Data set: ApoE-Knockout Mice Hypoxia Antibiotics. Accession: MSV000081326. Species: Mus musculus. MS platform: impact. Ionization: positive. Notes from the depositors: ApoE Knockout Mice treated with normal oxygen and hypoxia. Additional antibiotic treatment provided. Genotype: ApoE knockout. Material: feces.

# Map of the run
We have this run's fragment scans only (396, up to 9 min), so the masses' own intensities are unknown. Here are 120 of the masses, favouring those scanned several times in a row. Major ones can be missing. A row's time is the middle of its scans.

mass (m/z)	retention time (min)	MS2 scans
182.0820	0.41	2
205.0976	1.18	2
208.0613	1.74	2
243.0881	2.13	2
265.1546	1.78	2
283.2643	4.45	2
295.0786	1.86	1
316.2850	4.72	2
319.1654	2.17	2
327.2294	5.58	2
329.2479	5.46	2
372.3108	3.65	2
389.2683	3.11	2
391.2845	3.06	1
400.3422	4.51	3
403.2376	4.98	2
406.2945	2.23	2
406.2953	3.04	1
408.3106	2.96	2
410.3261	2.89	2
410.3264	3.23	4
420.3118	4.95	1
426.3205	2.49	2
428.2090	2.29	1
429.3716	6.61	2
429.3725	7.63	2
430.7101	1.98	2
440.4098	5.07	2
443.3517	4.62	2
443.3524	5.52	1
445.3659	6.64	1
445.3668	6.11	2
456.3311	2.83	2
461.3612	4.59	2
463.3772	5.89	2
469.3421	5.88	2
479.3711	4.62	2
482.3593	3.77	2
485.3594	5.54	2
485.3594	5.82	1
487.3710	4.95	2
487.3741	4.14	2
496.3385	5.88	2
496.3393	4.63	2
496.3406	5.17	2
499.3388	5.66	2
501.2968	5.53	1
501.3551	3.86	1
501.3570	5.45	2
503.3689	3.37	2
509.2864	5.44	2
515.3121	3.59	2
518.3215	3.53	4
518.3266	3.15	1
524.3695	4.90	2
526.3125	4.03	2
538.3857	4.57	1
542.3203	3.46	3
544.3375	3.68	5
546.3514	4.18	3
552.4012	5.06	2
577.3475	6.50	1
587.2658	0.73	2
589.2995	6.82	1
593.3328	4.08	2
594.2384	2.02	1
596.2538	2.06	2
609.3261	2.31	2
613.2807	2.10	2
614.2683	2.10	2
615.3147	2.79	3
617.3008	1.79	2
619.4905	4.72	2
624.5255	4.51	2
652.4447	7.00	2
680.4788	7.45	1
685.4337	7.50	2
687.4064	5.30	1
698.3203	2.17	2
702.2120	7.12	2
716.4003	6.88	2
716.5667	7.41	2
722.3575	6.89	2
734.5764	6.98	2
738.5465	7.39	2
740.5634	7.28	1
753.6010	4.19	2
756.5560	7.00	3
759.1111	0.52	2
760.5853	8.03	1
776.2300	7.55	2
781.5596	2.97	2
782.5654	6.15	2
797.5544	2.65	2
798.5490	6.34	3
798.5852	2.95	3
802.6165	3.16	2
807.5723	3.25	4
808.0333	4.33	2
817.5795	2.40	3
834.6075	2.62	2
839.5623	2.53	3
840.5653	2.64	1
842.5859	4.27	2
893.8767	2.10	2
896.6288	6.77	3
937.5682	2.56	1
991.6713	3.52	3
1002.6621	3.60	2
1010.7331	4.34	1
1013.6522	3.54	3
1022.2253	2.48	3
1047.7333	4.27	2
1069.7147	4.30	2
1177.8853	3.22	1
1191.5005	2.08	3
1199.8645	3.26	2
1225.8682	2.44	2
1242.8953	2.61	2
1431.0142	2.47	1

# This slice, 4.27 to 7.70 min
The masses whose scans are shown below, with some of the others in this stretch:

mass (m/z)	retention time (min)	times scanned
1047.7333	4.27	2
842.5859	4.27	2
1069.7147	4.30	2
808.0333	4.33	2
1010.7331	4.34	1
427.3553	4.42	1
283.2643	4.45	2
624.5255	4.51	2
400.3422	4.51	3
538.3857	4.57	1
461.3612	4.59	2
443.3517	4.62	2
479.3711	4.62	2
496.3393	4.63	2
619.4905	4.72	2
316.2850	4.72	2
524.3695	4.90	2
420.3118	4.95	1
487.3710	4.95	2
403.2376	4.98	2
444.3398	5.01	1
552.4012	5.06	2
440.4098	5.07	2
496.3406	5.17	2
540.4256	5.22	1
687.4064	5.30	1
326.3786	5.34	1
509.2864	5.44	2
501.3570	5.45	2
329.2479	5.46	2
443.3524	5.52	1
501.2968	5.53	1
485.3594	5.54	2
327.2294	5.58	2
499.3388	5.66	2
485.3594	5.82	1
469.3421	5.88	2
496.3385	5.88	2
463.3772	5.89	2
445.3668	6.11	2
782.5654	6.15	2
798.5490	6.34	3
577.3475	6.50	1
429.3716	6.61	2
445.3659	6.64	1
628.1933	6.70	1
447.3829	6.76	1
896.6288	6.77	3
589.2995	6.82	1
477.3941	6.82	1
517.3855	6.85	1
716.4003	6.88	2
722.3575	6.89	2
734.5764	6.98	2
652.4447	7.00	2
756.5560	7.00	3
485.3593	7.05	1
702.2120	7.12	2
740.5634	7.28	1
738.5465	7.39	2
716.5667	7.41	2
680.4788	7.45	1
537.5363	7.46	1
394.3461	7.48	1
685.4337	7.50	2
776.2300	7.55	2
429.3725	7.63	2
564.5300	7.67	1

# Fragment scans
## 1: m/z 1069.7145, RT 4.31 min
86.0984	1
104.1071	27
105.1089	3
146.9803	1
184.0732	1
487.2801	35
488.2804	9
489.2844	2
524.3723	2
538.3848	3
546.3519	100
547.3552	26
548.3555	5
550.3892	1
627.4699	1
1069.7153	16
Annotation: Composition C52H108N2NaO14P2+; not identified further. Some main peaks are unassigned, so the spectrum may be mixed.

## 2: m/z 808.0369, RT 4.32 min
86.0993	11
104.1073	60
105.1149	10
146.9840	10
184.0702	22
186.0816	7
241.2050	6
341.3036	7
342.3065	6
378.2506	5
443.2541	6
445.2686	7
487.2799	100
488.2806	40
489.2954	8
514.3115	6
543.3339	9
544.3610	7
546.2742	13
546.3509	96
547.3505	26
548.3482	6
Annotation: Fragments with one fitting formula: 105.1149 C3H13N4+, 104.1073 C5H14NO+. Formula: undetermined. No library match.

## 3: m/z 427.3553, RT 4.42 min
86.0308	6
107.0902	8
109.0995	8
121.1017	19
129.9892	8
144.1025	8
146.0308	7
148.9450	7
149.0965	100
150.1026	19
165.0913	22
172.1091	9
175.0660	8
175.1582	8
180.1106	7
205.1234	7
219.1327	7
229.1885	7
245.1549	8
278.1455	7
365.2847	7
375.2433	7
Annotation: C29H47O2+; most likely C29H46O2 as [M+H]+. No structure assigned. Confidence 0.77.
Peaks: 365.2847 = C26H37O+; 245.1549 = C16H21O2+ (loss of C13H26); 205.1234 = C13H17O2+; 165.0913 = C10H13O2+; 149.0965 = C10H13O+; 121.1017 = C9H13+
Ranked candidates for C29H46O2 [M+H]+: Cholesta-3,5-dien-3-ol acetate, CC(=O)OC1=CC2=CCC3C(CCC4(C)C(C(C)CCCC(C)C)CCC34)C2(C)CC1 (0.40); CC(C)=CCCC(C)=CCCC(C)CCCC1(C)CCc2c(C)c(O)c(C)c(C)c2O1 (0.04); not listed (0.56)

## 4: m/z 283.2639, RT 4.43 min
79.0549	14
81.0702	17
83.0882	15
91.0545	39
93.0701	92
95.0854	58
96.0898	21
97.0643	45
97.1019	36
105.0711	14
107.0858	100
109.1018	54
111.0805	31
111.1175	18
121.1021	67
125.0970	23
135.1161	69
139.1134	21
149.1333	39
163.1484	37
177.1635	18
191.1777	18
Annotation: C18H35O2+; most likely C18H34O2 as [M+H]+. No structure assigned. Confidence 0.86. Class: Fatty Acyls.
Peaks: 149.1333 = C11H17+; 135.1161 = C10H15+; 125.0970 = C8H13O+ (loss of C10H22O); 121.1021 = C9H13+; 111.1175 = C8H15+ (loss of C10H20O2); 111.0805 = C7H11O+ (loss of C11H24O); 109.1018 = C8H13+ (loss of C10H22O2); 107.0858 = C8H11+; 105.0711 = C8H9+; 97.1019 = C7H13+ (loss of C11H22O2); 97.0643 = C6H9O+ (loss of C12H26O); 95.0854 = C7H11+ (loss of C11H24O2); 93.0701 = C7H9+; 91.0545 = C7H7+; 81.0702 = C6H9+; 79.0549 = C6H7+

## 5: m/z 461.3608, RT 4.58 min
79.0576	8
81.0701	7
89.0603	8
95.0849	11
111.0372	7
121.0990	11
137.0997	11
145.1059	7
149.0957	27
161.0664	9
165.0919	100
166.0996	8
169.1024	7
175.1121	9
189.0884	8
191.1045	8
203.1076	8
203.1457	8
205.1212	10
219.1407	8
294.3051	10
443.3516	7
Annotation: C29H49O4+; most likely C29H48O4 as [M+H]+. No structure assigned. Confidence 0.76. Class: Prenol lipids.
Peaks: 443.3516 = C29H47O3+ (loss of H2O); 203.1076 = C13H15O2+; 175.1121 = C12H15O+; 169.1024 = C13H13+; 165.0919 = C10H13O2+; 149.0957 = C10H13O+; 95.0849 = C7H11+; 81.0701 = C6H9+
Ranked candidates for C29H48O4 [M+H]+: 13'-carboxy-alpha-tocopherol, Cc1c(C)c2c(c(C)c1O)CCC(C)(CCCC(C)CCCC(C)CCCC(C)C(=O)O)O2 (0.40); not listed (0.60)

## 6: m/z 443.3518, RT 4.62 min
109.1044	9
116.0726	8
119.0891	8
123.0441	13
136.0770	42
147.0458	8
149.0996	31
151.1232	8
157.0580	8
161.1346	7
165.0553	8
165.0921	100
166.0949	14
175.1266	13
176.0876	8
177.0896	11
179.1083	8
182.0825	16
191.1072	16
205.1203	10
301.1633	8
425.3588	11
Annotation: Best ion formula, uncertain: C29H47O3+.

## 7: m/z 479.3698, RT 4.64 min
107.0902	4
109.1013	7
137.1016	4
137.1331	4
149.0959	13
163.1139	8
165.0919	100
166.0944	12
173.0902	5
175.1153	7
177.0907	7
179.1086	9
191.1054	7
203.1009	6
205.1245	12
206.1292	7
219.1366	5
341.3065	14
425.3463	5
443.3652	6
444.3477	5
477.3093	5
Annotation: C29H51O5+; most likely C29H50O5 as [M+H]+. No structure assigned. This scan alone may not settle the call. Confidence 0.74.
Peaks: 341.3065 = C21H41O3+ (loss of C8H10O2); 177.0907 = C11H13O2+; 165.0919 = C10H13O2+; 149.0959 = C10H13O+; 109.1013 = C8H13+
Ranked candidates for C29H50O5 [M+H]+: Cc1c(C)c2c(c(C)c1O)CCC(C)(CCCC(C)CCCC(C)(O)CCC(O)C(C)(C)O)O2 (0.17); Cc1c(C)c2c(c(C)c1O)CCC(C)(CCCC(CO)CCCC(CO)CCCC(C)CO)O2 (0.07); CCC(O)C(O)CCC(C)(O)CCCC(C)CCCC1(C)CCc2c(C)c(O)c(C)c(C)c2O1 (0.05); not listed (0.71)

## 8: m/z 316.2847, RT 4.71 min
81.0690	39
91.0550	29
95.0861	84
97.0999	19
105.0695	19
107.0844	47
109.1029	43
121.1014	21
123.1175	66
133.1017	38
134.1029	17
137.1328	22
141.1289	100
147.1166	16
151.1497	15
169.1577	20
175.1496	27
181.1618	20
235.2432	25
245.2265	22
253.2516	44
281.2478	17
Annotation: C18H38NO3+; most likely C18H34O3 as [M+NH4]+. No structure assigned. Confidence 0.95. Class: Fatty Acyls.
Peaks: 281.2478 = C18H33O2+ (loss of H2O + NH3); 253.2516 = C17H33O+ (loss of CH5NO2); 245.2265 = C18H29+; 235.2432 = C17H31+; 147.1166 = C11H15+; 137.1328 = C10H17+; 133.1017 = C10H13+; 123.1175 = C9H15+; 121.1014 = C9H13+; 105.0695 = C8H9+; 95.0861 = C7H11+; 91.0550 = C7H7+; 81.0690 = C6H9+
Ranked candidates for C18H34O3 [M+NH4]+: 10-Oxooctadecanoic acid, CCCCCCCCC(=O)CCCCCCCCC(=O)O (0.48); 9-Oxooctadecanoic acid, CCCCCCCCCC(=O)CCCCCCCC(=O)O (0.03); not listed (0.49)

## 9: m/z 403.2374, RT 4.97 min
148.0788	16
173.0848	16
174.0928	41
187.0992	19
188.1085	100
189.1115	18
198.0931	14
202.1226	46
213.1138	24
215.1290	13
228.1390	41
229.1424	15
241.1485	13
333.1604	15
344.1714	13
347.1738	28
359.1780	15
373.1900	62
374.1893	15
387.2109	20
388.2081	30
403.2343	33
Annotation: Ranked ion formulas (unconfirmed): C26H31N2O2+ 0.46. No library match.

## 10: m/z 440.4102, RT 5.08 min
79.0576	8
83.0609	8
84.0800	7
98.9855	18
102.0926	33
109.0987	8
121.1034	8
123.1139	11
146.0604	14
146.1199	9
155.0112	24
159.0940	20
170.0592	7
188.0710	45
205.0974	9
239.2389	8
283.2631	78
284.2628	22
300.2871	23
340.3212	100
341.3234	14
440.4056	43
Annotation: Best ion formula, uncertain: C27H54NO3+. Confidence 0.56.
Peaks: 340.3212 = C21H42NO2+ (loss of C6H12O); 283.2631 = C18H35O2+ (loss of C9H19NO); 239.2389 = C16H31O+; 102.0926 = C5H12NO+; 84.0800 = C5H10N+

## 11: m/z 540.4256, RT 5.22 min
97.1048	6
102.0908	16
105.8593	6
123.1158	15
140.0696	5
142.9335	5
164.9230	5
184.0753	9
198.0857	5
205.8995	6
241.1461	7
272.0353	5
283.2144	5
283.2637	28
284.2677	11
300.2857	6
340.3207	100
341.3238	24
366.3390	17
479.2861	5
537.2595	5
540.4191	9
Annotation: C31H58NO6+; most likely C31H57NO6 as [M+H]+. No structure assigned. Confidence 0.77.
Peaks: 366.3390 = C23H44NO2+ (loss of C8H14O4); 340.3207 = C21H42NO2+; 283.2637 = C18H35O2+; 184.0753 = C12H10NO+; 102.0908 = C5H12NO+
Ranked candidates for C31H57NO6 [M+H]+: CCCCCCCCCCCCCCCC(=O)OCCN1C(C)(C)CC(OC(=O)CCC(=O)O)CC1(C)C (in silico) (0.23); not listed (0.77)

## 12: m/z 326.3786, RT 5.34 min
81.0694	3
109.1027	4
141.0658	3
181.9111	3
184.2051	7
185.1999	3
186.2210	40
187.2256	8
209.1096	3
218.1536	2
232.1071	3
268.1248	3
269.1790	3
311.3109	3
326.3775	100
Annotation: Likely Didecyl-dimethylammonium, CCCCCCCCCC[N+](C)(C)CCCCCCCCCC or a close isomer (C22H48N, [M]+). Confidence 0.82. Class: Organonitrogen compounds.
Peaks: 326.3775 = C22H48N+ (precursor); 186.2210 = C12H28N+ (loss of C10H20)
Ranked candidates for C22H48N [M]+: Didecyl-dimethylammonium, CCCCCCCCCC[N+](C)(C)CCCCCCCCCC (0.34); not listed (0.66)

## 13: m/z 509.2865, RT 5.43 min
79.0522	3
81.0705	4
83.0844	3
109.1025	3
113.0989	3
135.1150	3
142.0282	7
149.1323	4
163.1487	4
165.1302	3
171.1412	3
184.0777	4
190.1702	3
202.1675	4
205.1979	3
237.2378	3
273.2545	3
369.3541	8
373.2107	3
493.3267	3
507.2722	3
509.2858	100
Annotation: Best ion formula, uncertain: C29H42NaO6+. This scan alone may not settle the call.

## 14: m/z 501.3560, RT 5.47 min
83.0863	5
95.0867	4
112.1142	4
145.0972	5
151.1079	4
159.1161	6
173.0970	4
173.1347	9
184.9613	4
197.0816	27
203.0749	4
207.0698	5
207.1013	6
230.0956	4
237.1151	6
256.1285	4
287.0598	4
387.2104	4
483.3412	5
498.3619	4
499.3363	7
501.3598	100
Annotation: Best ion formula, uncertain: C31H49O5+. This scan alone may not settle the call.

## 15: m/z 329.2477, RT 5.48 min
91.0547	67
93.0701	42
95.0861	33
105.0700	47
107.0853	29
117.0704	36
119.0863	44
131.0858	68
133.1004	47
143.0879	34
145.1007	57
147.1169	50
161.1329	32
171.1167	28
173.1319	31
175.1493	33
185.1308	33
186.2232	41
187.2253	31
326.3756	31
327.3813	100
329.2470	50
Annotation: Composition C22H33O2+; not identified further. Confidence 1.00.
Peaks: 329.2470 = C22H33O2+ (precursor); 175.1493 = C13H19+ (loss of C9H14O2); 173.1319 = C13H17+ (loss of C9H16O2); 171.1167 = C13H15+ (loss of C9H18O2); 161.1329 = C12H17+ (loss of C10H16O2); 147.1169 = C11H15+ (loss of C11H18O2); 145.1007 = C11H13+ (loss of C11H20O2); 133.1004 = C10H13+ (loss of C12H20O2); 131.0858 = C10H11+ (loss of C12H22O2); 119.0863 = C9H11+; 117.0704 = C9H9+; 107.0853 = C8H11+; 105.0700 = C8H9+; 95.0861 = C7H11+; 93.0701 = C7H9+; 91.0547 = C7H7+

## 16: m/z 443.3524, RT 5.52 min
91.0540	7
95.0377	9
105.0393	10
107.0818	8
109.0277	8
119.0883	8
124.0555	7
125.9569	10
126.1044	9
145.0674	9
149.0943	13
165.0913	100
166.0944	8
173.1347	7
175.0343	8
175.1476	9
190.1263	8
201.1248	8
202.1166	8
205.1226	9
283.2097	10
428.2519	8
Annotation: Best ion formula, uncertain: C29H47O3+. Confidence 0.80. Class: Prenol lipids.
Peaks: 205.1226 = C13H17O2+; 175.1476 = C13H19+; 165.0913 = C10H13O2+; 109.0277 = C6H5O2+; 91.0540 = C7H7+

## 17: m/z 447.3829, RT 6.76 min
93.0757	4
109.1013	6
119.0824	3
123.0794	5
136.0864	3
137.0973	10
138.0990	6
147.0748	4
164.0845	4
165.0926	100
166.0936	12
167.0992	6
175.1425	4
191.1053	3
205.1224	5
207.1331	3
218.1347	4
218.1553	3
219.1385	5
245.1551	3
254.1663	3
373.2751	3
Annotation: Composition C29H51O3+; not identified further. This scan alone may not settle the call.

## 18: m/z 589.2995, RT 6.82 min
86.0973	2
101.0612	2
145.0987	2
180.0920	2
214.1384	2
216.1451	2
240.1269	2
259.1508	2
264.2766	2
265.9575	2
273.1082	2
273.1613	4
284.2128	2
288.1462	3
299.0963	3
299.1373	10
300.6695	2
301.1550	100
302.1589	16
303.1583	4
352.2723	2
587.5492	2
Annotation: Best ion formula, uncertain: C33H41N4O6+. Confidence 0.78.
Peaks: 301.1550 = C17H21N2O3+

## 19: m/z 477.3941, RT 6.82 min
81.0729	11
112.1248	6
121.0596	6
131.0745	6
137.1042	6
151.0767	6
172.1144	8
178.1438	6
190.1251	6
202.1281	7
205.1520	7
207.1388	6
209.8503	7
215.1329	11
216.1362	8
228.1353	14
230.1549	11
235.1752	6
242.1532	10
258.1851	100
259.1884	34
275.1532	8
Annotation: Best ion formula, uncertain: C30H53O4+. Confidence 0.66.
Peaks: 207.1388 = C13H19O2+; 151.0767 = C9H11O2+

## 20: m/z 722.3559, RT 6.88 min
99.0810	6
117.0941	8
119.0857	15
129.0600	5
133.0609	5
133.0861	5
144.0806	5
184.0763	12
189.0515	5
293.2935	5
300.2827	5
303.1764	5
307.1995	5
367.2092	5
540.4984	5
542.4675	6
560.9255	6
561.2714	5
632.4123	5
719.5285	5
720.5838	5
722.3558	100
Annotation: Fragments with one fitting formula: 144.0806 C10H10N+, 119.0857 C9H11+. Formula: undetermined. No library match.

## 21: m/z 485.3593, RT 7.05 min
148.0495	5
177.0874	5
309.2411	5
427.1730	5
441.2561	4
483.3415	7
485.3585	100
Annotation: Composition C29H50NaO4+; not identified further. This ion alone may not settle the call.

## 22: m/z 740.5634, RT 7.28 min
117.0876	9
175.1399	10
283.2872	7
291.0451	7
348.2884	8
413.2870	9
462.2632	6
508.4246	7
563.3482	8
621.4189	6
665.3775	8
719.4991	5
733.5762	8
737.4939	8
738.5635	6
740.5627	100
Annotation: Best ion formula, uncertain: C42H79NO7P+. This scan alone may not settle the call.

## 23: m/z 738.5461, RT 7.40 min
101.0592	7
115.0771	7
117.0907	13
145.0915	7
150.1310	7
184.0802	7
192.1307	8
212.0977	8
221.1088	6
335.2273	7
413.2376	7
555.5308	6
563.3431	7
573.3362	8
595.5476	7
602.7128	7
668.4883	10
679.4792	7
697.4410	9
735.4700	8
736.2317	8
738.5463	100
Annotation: Best ion formula, uncertain: C42H77NO7P+. This scan alone may not settle the call.

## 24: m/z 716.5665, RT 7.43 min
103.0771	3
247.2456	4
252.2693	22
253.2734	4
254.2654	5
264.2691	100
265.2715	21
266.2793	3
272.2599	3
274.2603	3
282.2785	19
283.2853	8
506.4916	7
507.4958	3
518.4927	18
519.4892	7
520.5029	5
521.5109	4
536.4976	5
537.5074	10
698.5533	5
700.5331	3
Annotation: [M+H]+ of C40H77NO9. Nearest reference: HexCer 34:1;O3; the fit is partial. Sum composition; the individual chains are not resolved. Belongs to hexosylceramide.
Peaks: 518.4927 = C34H64NO2+ (loss of C6H14O7); 506.4916 = C33H64NO2+; 282.2785 = C18H36NO+; 272.2599 = C16H34NO2+; 264.2691 = C18H34N+; 252.2693 = C17H34N+

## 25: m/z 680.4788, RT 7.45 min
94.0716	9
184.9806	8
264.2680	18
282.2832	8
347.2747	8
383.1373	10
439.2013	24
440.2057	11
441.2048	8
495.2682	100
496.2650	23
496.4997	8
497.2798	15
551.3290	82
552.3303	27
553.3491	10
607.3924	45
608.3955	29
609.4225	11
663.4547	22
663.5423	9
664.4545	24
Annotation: Best ion formula, uncertain: C42H67NO4P+. Confidence 0.86. Class: Organic phosphoric acids and derivatives.
Peaks: 664.4545 = C41H63NO4P+ (loss of CH4); 663.4547 = C42H64O4P+ (loss of NH3); 607.3924 = C38H56O4P+ (loss of C4H11N); 553.3491 = C34H50O4P+ (loss of C8H17N); 551.3290 = C34H48O4P+ (loss of C8H19N); 497.2798 = C30H42O4P+ (loss of C12H25N); 496.2650 = C29H39NO4P+ (loss of C13H28); 495.2682 = C30H40O4P+ (loss of C12H27N); 439.2013 = C26H32O4P+; 347.2747 = C26H35+; 264.2680 = C18H34N+

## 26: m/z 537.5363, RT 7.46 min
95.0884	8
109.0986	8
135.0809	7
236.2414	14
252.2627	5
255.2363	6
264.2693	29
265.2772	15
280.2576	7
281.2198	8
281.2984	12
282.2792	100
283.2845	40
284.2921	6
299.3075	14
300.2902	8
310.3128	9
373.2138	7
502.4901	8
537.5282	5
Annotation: [M+H]+ of C34H68N2O2; a weak lead is N-[2-(hexadecanoylamino)ethyl]hexadecanamide, CCCCCCCCCCCCCCCC(=O)NCCNC(=O)CCCCCCCCCCCCCCC or something close to it. This scan alone may not settle the call. Confidence 0.70.
Peaks: 310.3128 = C20H40NO+; 300.2902 = C18H38NO2+; 299.3075 = C18H39N2O+; 282.2792 = C18H36NO+; 264.2693 = C18H34N+; 135.0809 = C9H11O+

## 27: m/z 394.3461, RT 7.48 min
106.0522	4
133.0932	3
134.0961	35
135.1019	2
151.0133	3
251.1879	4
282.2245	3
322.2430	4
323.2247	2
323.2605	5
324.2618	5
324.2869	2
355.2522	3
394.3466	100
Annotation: Best ion formula, uncertain: C28H44N+. Confidence 0.68. Class: Benzene and substituted derivatives.
Peaks: 394.3466 = C28H44N+ (precursor); 323.2605 = C23H33N+•; 134.0961 = C9H12N+
Ranked candidates for C28H43N [M+H]+: DODPA, CC(C)(C)CC(C)(C)c1ccc(Nc2ccc(C(C)(C)CC(C)(C)C)cc2)cc1 (0.18); not listed (0.82)

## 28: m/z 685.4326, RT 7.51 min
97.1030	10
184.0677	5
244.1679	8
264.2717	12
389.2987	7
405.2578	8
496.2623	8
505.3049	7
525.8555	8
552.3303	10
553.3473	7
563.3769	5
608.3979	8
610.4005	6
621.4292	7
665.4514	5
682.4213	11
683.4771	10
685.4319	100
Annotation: Composition C42H63NaO4P+; not identified further. This ion alone may not settle the call.

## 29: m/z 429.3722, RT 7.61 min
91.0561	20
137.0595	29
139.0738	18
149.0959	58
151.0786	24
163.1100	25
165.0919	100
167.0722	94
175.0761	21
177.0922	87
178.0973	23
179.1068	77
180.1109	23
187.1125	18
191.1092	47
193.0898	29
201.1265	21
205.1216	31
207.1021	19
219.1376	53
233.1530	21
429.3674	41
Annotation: Best ion formula, uncertain: C29H49O2+. Confidence 0.58.
Peaks: 233.1530 = C15H21O2+ (loss of C14H28); 219.1376 = C14H19O2+; 205.1216 = C13H17O2+; 201.1265 = C14H17O+; 187.1125 = C13H15O+; 179.1068 = C11H15O2+; 177.0922 = C11H13O2+; 175.0761 = C11H11O2+; 165.0919 = C10H13O2+; 149.0959 = C10H13O+; 137.0595 = C8H9O2+

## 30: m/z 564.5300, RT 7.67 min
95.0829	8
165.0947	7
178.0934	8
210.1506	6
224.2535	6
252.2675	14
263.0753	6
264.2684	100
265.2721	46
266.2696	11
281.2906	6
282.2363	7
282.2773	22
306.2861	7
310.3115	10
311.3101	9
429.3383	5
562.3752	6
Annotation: C36H70NO3+; most likely C36H69NO3 as [M+H]+. No structure assigned. Confidence 0.88. Class: Sphingolipids. This scan alone may not settle the call.
Peaks: 310.3115 = C20H40NO+; 264.2684 = C18H34N+; 252.2675 = C17H34N+; 210.1506 = C12H20NO2+

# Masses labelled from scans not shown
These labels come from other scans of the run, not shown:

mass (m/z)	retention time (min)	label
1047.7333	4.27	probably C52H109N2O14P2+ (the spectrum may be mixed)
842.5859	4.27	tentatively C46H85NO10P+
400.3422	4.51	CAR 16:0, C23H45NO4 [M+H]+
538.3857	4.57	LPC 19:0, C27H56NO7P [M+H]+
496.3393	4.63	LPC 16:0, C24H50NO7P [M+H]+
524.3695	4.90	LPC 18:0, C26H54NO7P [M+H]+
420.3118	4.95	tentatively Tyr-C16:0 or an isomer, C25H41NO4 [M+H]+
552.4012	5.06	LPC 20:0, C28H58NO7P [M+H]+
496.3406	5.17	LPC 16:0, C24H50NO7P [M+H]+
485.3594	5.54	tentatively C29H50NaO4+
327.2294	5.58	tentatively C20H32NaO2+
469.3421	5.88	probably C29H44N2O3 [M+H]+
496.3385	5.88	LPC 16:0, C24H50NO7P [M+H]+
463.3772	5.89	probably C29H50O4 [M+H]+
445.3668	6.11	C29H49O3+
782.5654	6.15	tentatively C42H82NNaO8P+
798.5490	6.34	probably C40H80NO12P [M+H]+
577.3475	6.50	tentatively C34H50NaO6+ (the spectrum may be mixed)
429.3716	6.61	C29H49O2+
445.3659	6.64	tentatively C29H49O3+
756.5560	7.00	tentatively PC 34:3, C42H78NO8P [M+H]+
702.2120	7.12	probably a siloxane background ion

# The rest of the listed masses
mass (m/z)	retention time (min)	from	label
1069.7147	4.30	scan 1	probably C52H108N2NaO14P2+ (the spectrum may be mixed)
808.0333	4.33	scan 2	no label
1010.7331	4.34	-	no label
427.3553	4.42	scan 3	probably C29H46O2 [M+H]+
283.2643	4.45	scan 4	probably C18H34O2 [M+H]+
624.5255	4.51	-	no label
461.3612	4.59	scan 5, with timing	probably [M+H-H2O]+ of the molecule that gives 479.3711 (C29H50O5)
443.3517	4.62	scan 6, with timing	probably [M+H-2H2O]+ of the molecule that gives 479.3711 (C29H50O5)
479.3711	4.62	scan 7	probably C29H50O5 [M+H]+
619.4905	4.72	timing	probably [2M+Na]+ of the molecule that gives 316.2850 (C18H34O3)
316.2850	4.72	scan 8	probably C18H34O3 [M+NH4]+
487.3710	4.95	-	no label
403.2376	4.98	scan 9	no label
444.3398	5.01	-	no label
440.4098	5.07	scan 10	tentatively C27H54NO3+
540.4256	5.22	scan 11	probably C31H57NO6 [M+H]+
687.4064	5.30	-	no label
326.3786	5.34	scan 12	likely Didecyl-dimethylammonium or an isomer, C22H48N [M]+, usually a lab contaminant
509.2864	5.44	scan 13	tentatively C29H42NaO6+
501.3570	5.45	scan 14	tentatively C31H49O5+
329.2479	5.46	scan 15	C22H33O2+
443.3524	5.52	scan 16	tentatively C29H47O3+
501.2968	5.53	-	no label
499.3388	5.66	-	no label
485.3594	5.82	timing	probably [M+Na]+ of the molecule that gives 463.3772 (C29H50O4)
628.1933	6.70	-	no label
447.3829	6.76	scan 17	probably C29H51O3+
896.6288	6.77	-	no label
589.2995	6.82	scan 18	tentatively C33H41N4O6+
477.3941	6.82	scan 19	tentatively C30H53O4+
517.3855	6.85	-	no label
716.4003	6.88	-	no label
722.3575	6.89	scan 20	no label
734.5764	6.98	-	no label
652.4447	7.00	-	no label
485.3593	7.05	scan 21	probably C29H50NaO4+
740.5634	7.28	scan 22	tentatively C42H79NO7P+
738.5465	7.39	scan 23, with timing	tentatively C42H77NO7P+, though it may just be [M+Na]+ of the molecule that gives 716.5667 (tentatively HexCer 34:1;O3 or an isomer)
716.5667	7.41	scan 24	tentatively HexCer 34:1;O3 or an isomer, C40H77NO9 [M+H]+
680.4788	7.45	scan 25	tentatively C42H67NO4P+
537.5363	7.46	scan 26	tentatively N-[2-(hexadecanoylamino)ethyl]hexadecanamide or an isomer, C34H68N2O2 [M+H]+, usually a lab contaminant
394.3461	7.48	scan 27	tentatively C28H44N+
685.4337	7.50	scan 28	probably C42H63NaO4P+
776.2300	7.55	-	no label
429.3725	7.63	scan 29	tentatively C29H49O2+
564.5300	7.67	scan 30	probably C36H69NO3 [M+H]+

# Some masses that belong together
- At 4.62 min, 3 masses probably come from one molecule, C29H50O5: 479.3711 [M+H]+, 461.3612 [M+H-H2O]+ and 443.3517 [M+H-2H2O]+.
- At 4.72 min, 2 masses probably come from one molecule, C18H34O3: 316.2850 [M+NH4]+ and 619.4905 [2M+Na]+.
- At 5.89 min, 2 masses probably come from one molecule, C29H50O4: 463.3772 [M+H]+ and 485.3594 [M+Na]+.